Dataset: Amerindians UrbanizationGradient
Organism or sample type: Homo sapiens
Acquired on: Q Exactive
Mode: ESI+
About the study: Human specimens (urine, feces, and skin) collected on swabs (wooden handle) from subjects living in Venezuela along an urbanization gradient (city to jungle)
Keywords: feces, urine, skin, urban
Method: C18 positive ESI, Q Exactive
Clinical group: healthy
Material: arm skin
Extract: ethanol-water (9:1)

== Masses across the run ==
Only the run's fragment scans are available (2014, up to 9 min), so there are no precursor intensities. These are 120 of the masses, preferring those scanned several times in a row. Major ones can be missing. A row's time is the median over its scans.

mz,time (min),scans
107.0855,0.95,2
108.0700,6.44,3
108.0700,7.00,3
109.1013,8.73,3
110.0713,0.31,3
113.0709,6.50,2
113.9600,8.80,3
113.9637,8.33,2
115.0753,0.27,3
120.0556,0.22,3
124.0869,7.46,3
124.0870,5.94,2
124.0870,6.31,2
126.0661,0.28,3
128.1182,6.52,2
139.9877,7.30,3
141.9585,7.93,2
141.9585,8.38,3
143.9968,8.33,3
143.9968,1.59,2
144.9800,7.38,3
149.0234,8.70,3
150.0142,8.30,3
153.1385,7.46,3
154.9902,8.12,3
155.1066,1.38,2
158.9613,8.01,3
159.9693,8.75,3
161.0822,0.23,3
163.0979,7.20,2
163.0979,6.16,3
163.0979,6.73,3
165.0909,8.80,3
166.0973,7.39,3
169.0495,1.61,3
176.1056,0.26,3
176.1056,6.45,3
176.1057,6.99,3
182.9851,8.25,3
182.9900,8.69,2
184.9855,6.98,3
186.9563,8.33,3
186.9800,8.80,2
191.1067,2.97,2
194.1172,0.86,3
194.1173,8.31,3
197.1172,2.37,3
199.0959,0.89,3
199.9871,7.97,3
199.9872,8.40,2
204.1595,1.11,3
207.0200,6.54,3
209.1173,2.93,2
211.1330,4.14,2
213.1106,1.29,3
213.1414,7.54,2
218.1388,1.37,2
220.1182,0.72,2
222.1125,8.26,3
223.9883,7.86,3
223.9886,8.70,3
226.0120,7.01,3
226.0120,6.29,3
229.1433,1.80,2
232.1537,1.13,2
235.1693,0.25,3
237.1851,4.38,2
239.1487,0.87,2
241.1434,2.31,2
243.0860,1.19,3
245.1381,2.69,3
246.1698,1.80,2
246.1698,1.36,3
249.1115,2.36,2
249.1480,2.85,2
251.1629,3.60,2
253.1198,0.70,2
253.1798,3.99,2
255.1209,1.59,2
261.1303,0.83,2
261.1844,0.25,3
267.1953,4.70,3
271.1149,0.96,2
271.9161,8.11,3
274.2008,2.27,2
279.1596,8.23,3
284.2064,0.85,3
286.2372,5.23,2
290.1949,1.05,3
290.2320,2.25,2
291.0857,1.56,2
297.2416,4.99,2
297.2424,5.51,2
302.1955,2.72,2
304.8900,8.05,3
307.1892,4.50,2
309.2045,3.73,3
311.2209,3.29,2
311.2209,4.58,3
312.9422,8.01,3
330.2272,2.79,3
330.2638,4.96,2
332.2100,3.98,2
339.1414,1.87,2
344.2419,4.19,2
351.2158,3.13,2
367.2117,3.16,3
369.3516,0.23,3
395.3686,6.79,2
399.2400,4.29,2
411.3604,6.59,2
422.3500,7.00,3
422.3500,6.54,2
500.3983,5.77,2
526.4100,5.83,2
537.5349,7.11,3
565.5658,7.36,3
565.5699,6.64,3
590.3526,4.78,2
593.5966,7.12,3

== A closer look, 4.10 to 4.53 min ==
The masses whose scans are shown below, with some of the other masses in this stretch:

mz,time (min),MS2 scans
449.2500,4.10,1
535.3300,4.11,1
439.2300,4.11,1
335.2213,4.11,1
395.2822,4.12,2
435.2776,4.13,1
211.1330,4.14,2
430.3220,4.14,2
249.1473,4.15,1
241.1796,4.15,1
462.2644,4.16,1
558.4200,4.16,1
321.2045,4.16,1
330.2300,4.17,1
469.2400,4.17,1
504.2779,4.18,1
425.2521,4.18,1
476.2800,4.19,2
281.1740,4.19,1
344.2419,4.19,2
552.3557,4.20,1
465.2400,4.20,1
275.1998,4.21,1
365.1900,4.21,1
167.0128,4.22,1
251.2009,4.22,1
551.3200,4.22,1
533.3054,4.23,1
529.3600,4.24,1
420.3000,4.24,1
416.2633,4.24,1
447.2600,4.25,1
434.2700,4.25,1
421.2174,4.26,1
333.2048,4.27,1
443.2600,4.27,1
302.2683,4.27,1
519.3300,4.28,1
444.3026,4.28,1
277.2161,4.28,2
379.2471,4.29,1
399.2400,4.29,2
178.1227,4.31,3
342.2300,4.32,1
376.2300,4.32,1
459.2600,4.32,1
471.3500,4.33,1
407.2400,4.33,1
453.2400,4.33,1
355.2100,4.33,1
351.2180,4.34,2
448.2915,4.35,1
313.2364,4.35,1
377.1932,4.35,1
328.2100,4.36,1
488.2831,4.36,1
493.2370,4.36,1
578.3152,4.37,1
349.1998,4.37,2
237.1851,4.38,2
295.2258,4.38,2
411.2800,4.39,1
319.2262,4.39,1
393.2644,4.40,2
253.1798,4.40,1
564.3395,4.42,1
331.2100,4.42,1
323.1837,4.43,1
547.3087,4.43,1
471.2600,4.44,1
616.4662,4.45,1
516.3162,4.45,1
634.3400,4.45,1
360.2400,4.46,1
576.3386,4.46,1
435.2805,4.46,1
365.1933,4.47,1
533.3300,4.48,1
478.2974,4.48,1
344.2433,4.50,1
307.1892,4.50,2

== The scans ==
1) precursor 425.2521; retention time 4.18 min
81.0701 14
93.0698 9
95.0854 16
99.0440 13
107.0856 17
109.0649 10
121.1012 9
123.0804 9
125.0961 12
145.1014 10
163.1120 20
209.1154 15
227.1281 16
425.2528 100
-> C23H37O7+; most likely C23H36O7 as [M+H]+. No structure assigned.
Assigned peaks:
- m/z 425.2528 precursor
- m/z 227.1281 C12H19O4+
- m/z 163.1120 C11H15O+
- m/z 145.1014 C11H13+
- m/z 109.0649 C7H9O+
- m/z 107.0856 C8H11+
- m/z 99.0440 C5H7O2+
- m/z 95.0854 C7H11+
- m/z 93.0698 C7H9+
- m/z 81.0701 C6H9+

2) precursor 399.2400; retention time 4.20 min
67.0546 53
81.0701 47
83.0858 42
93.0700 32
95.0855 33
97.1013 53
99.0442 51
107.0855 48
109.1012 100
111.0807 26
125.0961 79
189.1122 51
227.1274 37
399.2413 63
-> Low-mass fragments fit 111.0807 C7H11O+, 109.1012 C8H13+, 107.0855 C8H11+, 97.1013 C7H13+, 95.0855 C7H11+, 93.0700 C7H9+, 83.0858 C6H11+, 81.0701 C6H9+, 67.0546 C5H7+. Ranked ion formulas (unconfirmed): C22H31N4O3+ 0.13.

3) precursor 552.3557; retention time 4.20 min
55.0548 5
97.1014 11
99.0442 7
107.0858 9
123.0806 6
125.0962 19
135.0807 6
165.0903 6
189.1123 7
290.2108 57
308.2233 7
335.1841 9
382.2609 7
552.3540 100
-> Tentative composition C30H50NO8+. A better scan would help confirm this.
Assigned peaks:
- m/z 552.3540 precursor
- m/z 382.2609 C21H36NO5+
- m/z 335.1841 C19H27O5+
- m/z 308.2233 C18H30NO3+
- m/z 290.2108 C18H28NO2+
- m/z 189.1123 C9H17O4+
- m/z 165.0903 C10H13O2+
- m/z 107.0858 C8H11+
- m/z 99.0442 C5H7O2+
- m/z 97.1014 C7H13+
- m/z 55.0548 C4H7+

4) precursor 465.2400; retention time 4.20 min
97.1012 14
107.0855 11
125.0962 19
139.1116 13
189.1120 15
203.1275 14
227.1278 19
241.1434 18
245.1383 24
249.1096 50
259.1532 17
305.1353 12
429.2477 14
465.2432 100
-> Low-mass fragments fit 107.0855 C8H11+, 97.1012 C7H13+.

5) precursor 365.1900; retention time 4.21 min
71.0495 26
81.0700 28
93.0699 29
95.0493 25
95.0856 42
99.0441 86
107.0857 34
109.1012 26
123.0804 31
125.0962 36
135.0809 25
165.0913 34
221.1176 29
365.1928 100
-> Low-mass fragments fit 109.1012 C8H13+, 107.0857 C8H11+, 95.0856 C7H11+, 95.0493 C6H7O+, 93.0699 C7H9+, 81.0700 C6H9+, 71.0495 C4H7O+. Ranked ion formulas (unconfirmed): C19H29N2O3S+ 0.12.

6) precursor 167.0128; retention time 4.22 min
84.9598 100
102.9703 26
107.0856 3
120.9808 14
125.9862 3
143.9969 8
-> Likely inorganic or metal-containing ion.

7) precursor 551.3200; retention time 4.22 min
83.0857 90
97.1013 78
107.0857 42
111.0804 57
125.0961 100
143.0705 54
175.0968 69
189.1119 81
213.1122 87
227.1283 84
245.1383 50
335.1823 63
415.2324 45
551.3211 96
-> C30H47O9+; most likely C30H48O10 as [M+H-H2O]+. No structure assigned. A better scan would help confirm this.
Assigned peaks:
- m/z 551.3211 precursor
- m/z 415.2324 C21H35O8+
- m/z 245.1383 C12H21O5+
- m/z 227.1283 C12H19O4+
- m/z 213.1122 C11H17O4+
- m/z 189.1119 C9H17O4+
- m/z 175.0968 C8H15O4+
- m/z 143.0705 C7H11O3+
- m/z 111.0804 C7H11O+
- m/z 107.0857 C8H11+
- m/z 97.1013 C7H13+
- m/z 83.0857 C6H11+

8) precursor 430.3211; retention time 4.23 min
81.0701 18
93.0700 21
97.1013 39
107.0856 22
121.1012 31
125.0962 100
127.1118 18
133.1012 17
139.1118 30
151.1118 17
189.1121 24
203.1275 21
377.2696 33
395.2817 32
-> Low-mass fragments fit 107.0856 C8H11+, 97.1013 C7H13+, 93.0700 C7H9+, 81.0701 C6H9+.

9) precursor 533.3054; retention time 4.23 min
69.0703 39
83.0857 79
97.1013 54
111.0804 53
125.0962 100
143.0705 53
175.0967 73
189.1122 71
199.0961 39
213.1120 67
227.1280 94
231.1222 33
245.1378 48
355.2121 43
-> Low-mass fragments fit 143.0705 C7H11O3+, 97.1013 C7H13+, 83.0857 C6H11+, 69.0703 C5H9+. Ranked ion formulas (unconfirmed): C25H45N2O10+ 0.09.

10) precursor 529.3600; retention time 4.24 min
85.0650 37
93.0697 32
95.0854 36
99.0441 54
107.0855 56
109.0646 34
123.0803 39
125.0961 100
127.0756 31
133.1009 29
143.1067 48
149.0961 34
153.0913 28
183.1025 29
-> Low-mass fragments fit 127.0756 C7H11O2+, 107.0855 C8H11+, 95.0854 C7H11+, 93.0697 C7H9+, 85.0650 C5H9O+. Ranked ion formulas (unconfirmed): C26H49N4O7+ 0.13.

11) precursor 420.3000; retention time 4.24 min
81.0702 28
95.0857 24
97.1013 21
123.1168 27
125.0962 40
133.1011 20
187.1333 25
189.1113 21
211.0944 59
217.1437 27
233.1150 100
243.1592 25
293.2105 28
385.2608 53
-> Low-mass fragments fit 123.1168 C9H15+, 97.1013 C7H13+, 95.0857 C7H11+, 81.0702 C6H9+.

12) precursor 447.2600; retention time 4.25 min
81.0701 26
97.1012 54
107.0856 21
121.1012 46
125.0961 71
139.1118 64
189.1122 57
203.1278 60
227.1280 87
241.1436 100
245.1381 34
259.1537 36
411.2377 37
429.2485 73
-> Tentative composition C22H39O9+.
Assigned peaks:
- m/z 429.2485 C22H37O8+
- m/z 411.2377 C22H35O7+
- m/z 259.1537 C13H23O5+
- m/z 245.1381 C12H21O5+
- m/z 241.1436 C13H21O4+
- m/z 227.1280 C12H19O4+
- m/z 203.1278 C10H19O4+
- m/z 189.1122 C9H17O4+
- m/z 139.1118 C9H15O+
- m/z 107.0856 C8H11+
- m/z 97.1012 C7H13+
- m/z 81.0701 C6H9+

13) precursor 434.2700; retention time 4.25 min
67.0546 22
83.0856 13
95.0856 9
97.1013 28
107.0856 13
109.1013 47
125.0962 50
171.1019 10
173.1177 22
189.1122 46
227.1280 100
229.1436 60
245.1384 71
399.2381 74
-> Low-mass fragments fit 173.1177 C9H17O3+, 171.1019 C9H15O3+, 109.1013 C8H13+, 107.0856 C8H11+, 97.1013 C7H13+, 95.0856 C7H11+, 83.0856 C6H11+, 67.0546 C5H7+.

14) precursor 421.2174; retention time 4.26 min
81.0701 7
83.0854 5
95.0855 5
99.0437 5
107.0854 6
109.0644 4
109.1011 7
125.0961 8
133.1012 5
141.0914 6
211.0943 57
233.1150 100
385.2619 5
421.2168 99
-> Low-mass fragments fit 141.0914 C8H13O2+, 109.1011 C8H13+, 107.0854 C8H11+, 95.0855 C7H11+, 81.0701 C6H9+.

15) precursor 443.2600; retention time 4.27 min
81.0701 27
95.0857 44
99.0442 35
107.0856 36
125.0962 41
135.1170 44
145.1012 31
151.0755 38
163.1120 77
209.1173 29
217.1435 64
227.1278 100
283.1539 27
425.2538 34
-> Low-mass fragments fit 163.1120 C11H15O+, 145.1012 C11H13+, 135.1170 C10H15+, 107.0856 C8H11+, 95.0857 C7H11+, 81.0701 C6H9+.

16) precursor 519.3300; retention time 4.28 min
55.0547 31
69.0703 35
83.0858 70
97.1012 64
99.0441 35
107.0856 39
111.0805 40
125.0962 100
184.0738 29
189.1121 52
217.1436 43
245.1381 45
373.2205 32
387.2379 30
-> Low-mass fragments fit 107.0856 C8H11+, 97.1012 C7H13+, 83.0858 C6H11+, 69.0703 C5H9+, 55.0547 C4H7+. Ranked ion formulas (unconfirmed): C30H47O7+ 0.45.

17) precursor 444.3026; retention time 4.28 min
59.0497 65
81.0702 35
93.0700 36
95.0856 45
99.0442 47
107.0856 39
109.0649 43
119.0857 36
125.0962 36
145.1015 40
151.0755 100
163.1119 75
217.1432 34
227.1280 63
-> Low-mass fragments fit 145.1015 C11H13+, 119.0857 C9H11+, 107.0856 C8H11+, 99.0442 C5H7O2+, 95.0856 C7H11+, 93.0700 C7H9+, 81.0702 C6H9+, 59.0497 C3H7O+.

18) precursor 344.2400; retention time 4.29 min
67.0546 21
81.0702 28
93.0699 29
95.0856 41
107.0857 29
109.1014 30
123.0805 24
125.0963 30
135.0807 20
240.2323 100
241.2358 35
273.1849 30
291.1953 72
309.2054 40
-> Low-mass fragments fit 109.1014 C8H13+, 107.0857 C8H11+, 95.0856 C7H11+, 93.0699 C7H9+, 81.0702 C6H9+, 67.0546 C5H7+.

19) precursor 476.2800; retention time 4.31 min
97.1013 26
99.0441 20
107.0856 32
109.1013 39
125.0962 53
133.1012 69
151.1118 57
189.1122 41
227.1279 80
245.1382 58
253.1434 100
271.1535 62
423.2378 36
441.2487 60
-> Low-mass fragments fit 109.1013 C8H13+, 107.0856 C8H11+, 97.1013 C7H13+.

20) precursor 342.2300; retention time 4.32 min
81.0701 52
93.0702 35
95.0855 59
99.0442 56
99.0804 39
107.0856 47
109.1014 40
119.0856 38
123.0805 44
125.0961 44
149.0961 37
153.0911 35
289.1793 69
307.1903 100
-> Low-mass fragments fit 119.0856 C9H11+, 109.1014 C8H13+, 107.0856 C8H11+, 95.0855 C7H11+, 93.0702 C7H9+, 81.0701 C6H9+.

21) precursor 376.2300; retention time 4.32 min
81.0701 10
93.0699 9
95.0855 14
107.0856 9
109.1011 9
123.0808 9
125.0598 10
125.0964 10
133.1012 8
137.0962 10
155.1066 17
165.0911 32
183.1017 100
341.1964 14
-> Ranked ion formulas (unconfirmed): C16H35NNaO7+ 0.79. Top candidate: [M+Na]+ of C16H35NO7. If C16H35NNaO7+: assigned ions: 183.1017 C10H15O3+, 165.0911 C10H13O2+, 155.1066 C9H15O2+, 137.0962 C9H13O+, 125.0598 C7H9O2+, 109.1011 C8H13+, 107.0856 C8H11+, 95.0855 C7H11+, 93.0699 C7H9+, 81.0701 C6H9+.

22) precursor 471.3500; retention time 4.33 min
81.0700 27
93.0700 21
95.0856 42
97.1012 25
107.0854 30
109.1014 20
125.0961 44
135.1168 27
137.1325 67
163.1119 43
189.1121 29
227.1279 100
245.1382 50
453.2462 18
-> Low-mass fragments fit 137.1325 C10H17+, 135.1168 C10H15+, 109.1014 C8H13+, 107.0854 C8H11+, 97.1012 C7H13+, 95.0856 C7H11+, 93.0700 C7H9+, 81.0700 C6H9+.

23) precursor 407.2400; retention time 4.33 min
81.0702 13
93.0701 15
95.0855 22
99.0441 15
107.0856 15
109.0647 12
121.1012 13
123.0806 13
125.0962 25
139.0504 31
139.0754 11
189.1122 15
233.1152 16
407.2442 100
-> Low-mass fragments fit 139.0504 C6H7N2O2+, 107.0856 C8H11+, 95.0855 C7H11+, 93.0701 C7H9+, 81.0702 C6H9+.

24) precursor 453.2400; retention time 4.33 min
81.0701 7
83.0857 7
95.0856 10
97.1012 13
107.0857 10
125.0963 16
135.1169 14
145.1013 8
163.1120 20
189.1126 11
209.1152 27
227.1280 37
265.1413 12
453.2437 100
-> Low-mass fragments fit 163.1120 C11H15O+, 145.1013 C11H13+, 135.1169 C10H15+, 107.0857 C8H11+, 97.1012 C7H13+, 95.0856 C7H11+, 83.0857 C6H11+, 81.0701 C6H9+.

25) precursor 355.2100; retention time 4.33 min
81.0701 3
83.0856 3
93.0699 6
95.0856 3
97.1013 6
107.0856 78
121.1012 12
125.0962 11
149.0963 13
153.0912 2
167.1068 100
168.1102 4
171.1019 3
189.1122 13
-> C19H31O6+; most likely C19H30O6 as [M+H]+. No structure assigned.
Assigned peaks:
- m/z 189.1122 C9H17O4+
- m/z 167.1068 C10H15O2+
- m/z 149.0963 C10H13O+
- m/z 107.0856 C8H11+
- m/z 97.1013 C7H13+
- m/z 93.0699 C7H9+

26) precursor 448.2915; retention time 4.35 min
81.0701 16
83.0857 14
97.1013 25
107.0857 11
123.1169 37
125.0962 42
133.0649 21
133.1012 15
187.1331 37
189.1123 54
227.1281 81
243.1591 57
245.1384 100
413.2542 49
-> Tentative composition C22H42NO8+.
Assigned peaks:
- m/z 413.2542 C22H37O7+
- m/z 245.1384 C12H21O5+
- m/z 243.1591 C13H23O4+
- m/z 227.1281 C12H19O4+
- m/z 189.1123 C9H17O4+
- m/z 187.1331 C10H19O3+
- m/z 133.0649 C9H9O+
- m/z 123.1169 C9H15+
- m/z 107.0857 C8H11+
- m/z 97.1013 C7H13+
- m/z 83.0857 C6H11+
- m/z 81.0701 C6H9+

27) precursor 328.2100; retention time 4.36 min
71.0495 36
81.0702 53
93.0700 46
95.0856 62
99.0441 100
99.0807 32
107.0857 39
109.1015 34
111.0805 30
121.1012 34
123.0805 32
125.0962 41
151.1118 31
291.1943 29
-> Tentative composition C17H30NO5+. This ion alone may not settle the call.
Assigned peaks:
- m/z 151.1118 C10H15O+
- m/z 111.0805 C7H11O+
- m/z 109.1015 C8H13+
- m/z 107.0857 C8H11+
- m/z 99.0807 C6H11O+
- m/z 99.0441 C5H7O2+
- m/z 95.0856 C7H11+
- m/z 93.0700 C7H9+
- m/z 81.0702 C6H9+
- m/z 71.0495 C4H7O+

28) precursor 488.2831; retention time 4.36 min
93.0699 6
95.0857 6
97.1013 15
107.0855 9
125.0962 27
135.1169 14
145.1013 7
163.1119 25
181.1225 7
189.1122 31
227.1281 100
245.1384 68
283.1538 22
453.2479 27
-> Tentative composition C24H42NO9+. This ion alone may not settle the call.
Assigned peaks:
- m/z 453.2479 C24H37O8+
- m/z 283.1538 C15H23O5+
- m/z 245.1384 C12H21O5+
- m/z 227.1281 C12H19O4+
- m/z 189.1122 C9H17O4+
- m/z 181.1225 C11H17O2+
- m/z 163.1119 C11H15O+
- m/z 145.1013 C11H13+
- m/z 135.1169 C10H15+
- m/z 107.0855 C8H11+
- m/z 97.1013 C7H13+
- m/z 95.0857 C7H11+
- m/z 93.0699 C7H9+

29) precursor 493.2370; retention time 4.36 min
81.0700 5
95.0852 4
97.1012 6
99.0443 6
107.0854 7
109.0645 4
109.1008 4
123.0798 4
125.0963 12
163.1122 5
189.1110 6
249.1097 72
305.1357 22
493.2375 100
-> Low-mass fragments fit 163.1122 C11H15O+, 109.1008 C8H13+, 107.0854 C8H11+, 99.0443 C5H7O2+, 97.1012 C7H13+, 95.0852 C7H11+, 81.0700 C6H9+.

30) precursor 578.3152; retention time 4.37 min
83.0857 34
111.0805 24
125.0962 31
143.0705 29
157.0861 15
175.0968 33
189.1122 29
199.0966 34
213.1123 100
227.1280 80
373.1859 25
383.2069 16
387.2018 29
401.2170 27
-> Tentative composition C27H48NO12+.
Assigned peaks:
- m/z 401.2170 C20H33O8+
- m/z 387.2018 C19H31O8+
- m/z 383.2069 C20H31O7+
- m/z 373.1859 C18H29O8+
- m/z 227.1280 C12H19O4+
- m/z 213.1123 C11H17O4+
- m/z 199.0966 C10H15O4+
- m/z 189.1122 C9H17O4+
- m/z 175.0968 C8H15O4+
- m/z 157.0861 C8H13O3+
- m/z 143.0705 C7H11O3+
- m/z 111.0805 C7H11O+
- m/z 83.0857 C6H11+

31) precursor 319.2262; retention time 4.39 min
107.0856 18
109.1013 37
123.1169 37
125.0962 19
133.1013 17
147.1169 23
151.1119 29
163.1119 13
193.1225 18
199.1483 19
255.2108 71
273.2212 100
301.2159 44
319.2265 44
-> The ion is C20H31O3+.
Assigned peaks:
- m/z 319.2265 precursor
- m/z 301.2159 C20H29O2+
- m/z 273.2212 C19H29O+
- m/z 255.2108 C19H27+
- m/z 199.1483 C15H19+
- m/z 193.1225 C12H17O2+
- m/z 163.1119 C11H15O+
- m/z 151.1119 C10H15O+
- m/z 147.1169 C11H15+
- m/z 123.1169 C9H15+
- m/z 109.1013 C8H13+
- m/z 107.0856 C8H11+

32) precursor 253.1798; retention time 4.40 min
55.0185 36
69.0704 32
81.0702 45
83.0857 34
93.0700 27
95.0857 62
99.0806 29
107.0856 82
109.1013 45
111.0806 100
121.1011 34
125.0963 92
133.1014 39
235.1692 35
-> C15H25O3+; most likely C15H24O3 as [M+H]+. No structure assigned.
Assigned peaks:
- m/z 235.1692 C15H23O2+
- m/z 111.0806 C7H11O+
- m/z 109.1013 C8H13+
- m/z 107.0856 C8H11+
- m/z 99.0806 C6H11O+
- m/z 95.0857 C7H11+
- m/z 93.0700 C7H9+
- m/z 83.0857 C6H11+
- m/z 81.0702 C6H9+
- m/z 69.0704 C5H9+
- m/z 55.0185 C3H3O+

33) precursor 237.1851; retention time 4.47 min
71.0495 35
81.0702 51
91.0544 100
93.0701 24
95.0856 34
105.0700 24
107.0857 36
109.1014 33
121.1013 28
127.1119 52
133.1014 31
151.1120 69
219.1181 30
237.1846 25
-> The ion is C15H25O2+.
Assigned peaks:
- m/z 237.1846 precursor
- m/z 151.1120 C10H15O+
- m/z 127.1119 C8H15O+
- m/z 109.1014 C8H13+
- m/z 107.0857 C8H11+
- m/z 105.0700 C8H9+
- m/z 95.0856 C7H11+
- m/z 93.0701 C7H9+
- m/z 91.0544 C7H7+
- m/z 81.0702 C6H9+
- m/z 71.0495 C4H7O+

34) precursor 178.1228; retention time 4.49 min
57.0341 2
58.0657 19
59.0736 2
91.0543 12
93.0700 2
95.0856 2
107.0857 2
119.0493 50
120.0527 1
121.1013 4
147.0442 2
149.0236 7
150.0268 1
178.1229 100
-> The ion is C11H16NO+.
Assigned peaks:
- m/z 178.1229 precursor
- m/z 119.0493 C8H7O+
- m/z 107.0857 C8H11+
- m/z 91.0543 C7H7+
- m/z 58.0657 C3H8N+
Ranked candidates for C11H16NO [M]+:
- (3-formylphenyl)methyl-trimethylazanium, C[N+](C)(C)Cc1cccc(C=O)c1 0.30
- (2-formylphenyl)methyl-trimethylazanium, C[N+](C)(C)Cc1ccccc1C=O 0.27
- trimethyl(phenacyl)azanium, C[N+](C)(C)CC(=O)c1ccccc1 0.16
- (4-formylphenyl)methyl-trimethylazanium, C[N+](C)(C)Cc1ccc(C=O)cc1 0.04
- something else 0.23

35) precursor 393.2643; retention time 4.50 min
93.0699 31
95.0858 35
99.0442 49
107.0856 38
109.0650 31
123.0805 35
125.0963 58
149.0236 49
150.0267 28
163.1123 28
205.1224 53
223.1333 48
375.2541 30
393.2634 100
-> Tentative composition C23H37O5+.
Assigned peaks:
- m/z 393.2634 precursor
- m/z 375.2541 C23H35O4+
- m/z 223.1333 C13H19O3+
- m/z 205.1224 C13H17O2+
- m/z 163.1123 C11H15O+
- m/z 149.0236 C8H5O3+
- m/z 109.0650 C7H9O+
- m/z 107.0856 C8H11+
- m/z 99.0442 C5H7O2+
- m/z 95.0858 C7H11+
- m/z 93.0699 C7H9+

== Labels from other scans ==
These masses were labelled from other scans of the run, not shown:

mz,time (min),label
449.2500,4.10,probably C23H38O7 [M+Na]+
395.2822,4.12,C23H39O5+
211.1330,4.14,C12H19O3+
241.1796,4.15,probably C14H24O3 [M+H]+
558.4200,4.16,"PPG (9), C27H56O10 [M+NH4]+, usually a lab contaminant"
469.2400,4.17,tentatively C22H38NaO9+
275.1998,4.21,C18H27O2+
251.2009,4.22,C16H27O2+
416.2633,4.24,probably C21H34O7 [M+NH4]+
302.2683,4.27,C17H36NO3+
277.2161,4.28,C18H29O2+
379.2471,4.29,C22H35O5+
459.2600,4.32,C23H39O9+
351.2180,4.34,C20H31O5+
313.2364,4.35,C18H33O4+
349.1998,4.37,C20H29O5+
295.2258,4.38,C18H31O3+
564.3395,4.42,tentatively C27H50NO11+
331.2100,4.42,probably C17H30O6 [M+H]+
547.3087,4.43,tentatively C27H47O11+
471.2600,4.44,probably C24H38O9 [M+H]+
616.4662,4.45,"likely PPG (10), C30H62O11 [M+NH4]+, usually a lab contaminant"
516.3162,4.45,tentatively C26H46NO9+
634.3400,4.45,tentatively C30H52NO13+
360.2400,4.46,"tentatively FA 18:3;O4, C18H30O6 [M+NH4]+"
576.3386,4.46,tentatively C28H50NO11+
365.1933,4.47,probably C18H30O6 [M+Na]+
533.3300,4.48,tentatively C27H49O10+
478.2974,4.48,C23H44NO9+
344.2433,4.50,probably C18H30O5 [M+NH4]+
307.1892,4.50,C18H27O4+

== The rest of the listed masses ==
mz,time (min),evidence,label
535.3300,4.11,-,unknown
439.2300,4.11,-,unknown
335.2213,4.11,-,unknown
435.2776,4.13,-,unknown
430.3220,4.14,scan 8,unknown
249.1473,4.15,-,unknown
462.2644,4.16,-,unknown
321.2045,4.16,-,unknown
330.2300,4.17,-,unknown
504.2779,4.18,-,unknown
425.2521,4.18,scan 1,probably C23H36O7 [M+H]+
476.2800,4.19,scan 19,unknown
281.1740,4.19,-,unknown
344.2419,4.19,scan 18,unknown
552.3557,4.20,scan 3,tentatively C30H50NO8+
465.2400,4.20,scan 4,unknown
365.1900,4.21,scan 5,unknown
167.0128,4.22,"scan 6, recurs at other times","probably an inorganic or metal-containing ion (perhaps background, or a peak's tail)"
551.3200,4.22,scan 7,probably C30H48O10 [M+H-H2O]+
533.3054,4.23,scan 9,unknown
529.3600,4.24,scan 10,unknown
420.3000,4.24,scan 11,unknown
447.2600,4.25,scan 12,tentatively C22H39O9+
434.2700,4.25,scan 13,unknown
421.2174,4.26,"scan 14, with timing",probably [M+Na]+ of the molecule that gives 416.2633 (C21H34O7)
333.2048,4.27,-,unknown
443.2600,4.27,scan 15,unknown
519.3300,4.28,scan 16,unknown
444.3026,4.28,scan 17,unknown
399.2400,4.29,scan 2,unknown
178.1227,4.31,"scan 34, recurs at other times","C11H16NO+ (perhaps background, or a peak's tail)"
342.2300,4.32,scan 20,unknown
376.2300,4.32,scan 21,unknown
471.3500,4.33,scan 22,unknown
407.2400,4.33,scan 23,unknown
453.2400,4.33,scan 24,unknown
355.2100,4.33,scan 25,probably C19H30O6 [M+H]+
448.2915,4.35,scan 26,tentatively C22H42NO8+
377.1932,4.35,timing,probably [M+Na]+ of the molecule that gives 355.2100 (C19H30O6)
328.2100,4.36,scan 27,tentatively C17H30NO5+
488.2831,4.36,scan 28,tentatively C24H42NO9+
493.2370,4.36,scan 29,unknown
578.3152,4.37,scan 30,tentatively C27H48NO12+
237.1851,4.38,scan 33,C15H25O2+
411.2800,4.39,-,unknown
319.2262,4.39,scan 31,C20H31O3+
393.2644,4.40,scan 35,tentatively C23H37O5+
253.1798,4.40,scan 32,probably C15H24O3 [M+H]+
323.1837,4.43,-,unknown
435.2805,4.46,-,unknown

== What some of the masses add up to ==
- At 4.24 min, 2 masses probably come from one molecule, C21H34O7: 416.2633 [M+NH4]+ and 421.2174 [M+Na]+.
- At 4.33 min, 2 masses probably come from one molecule, C19H30O6: 355.2100 [M+H]+ and 377.1932 [M+Na]+.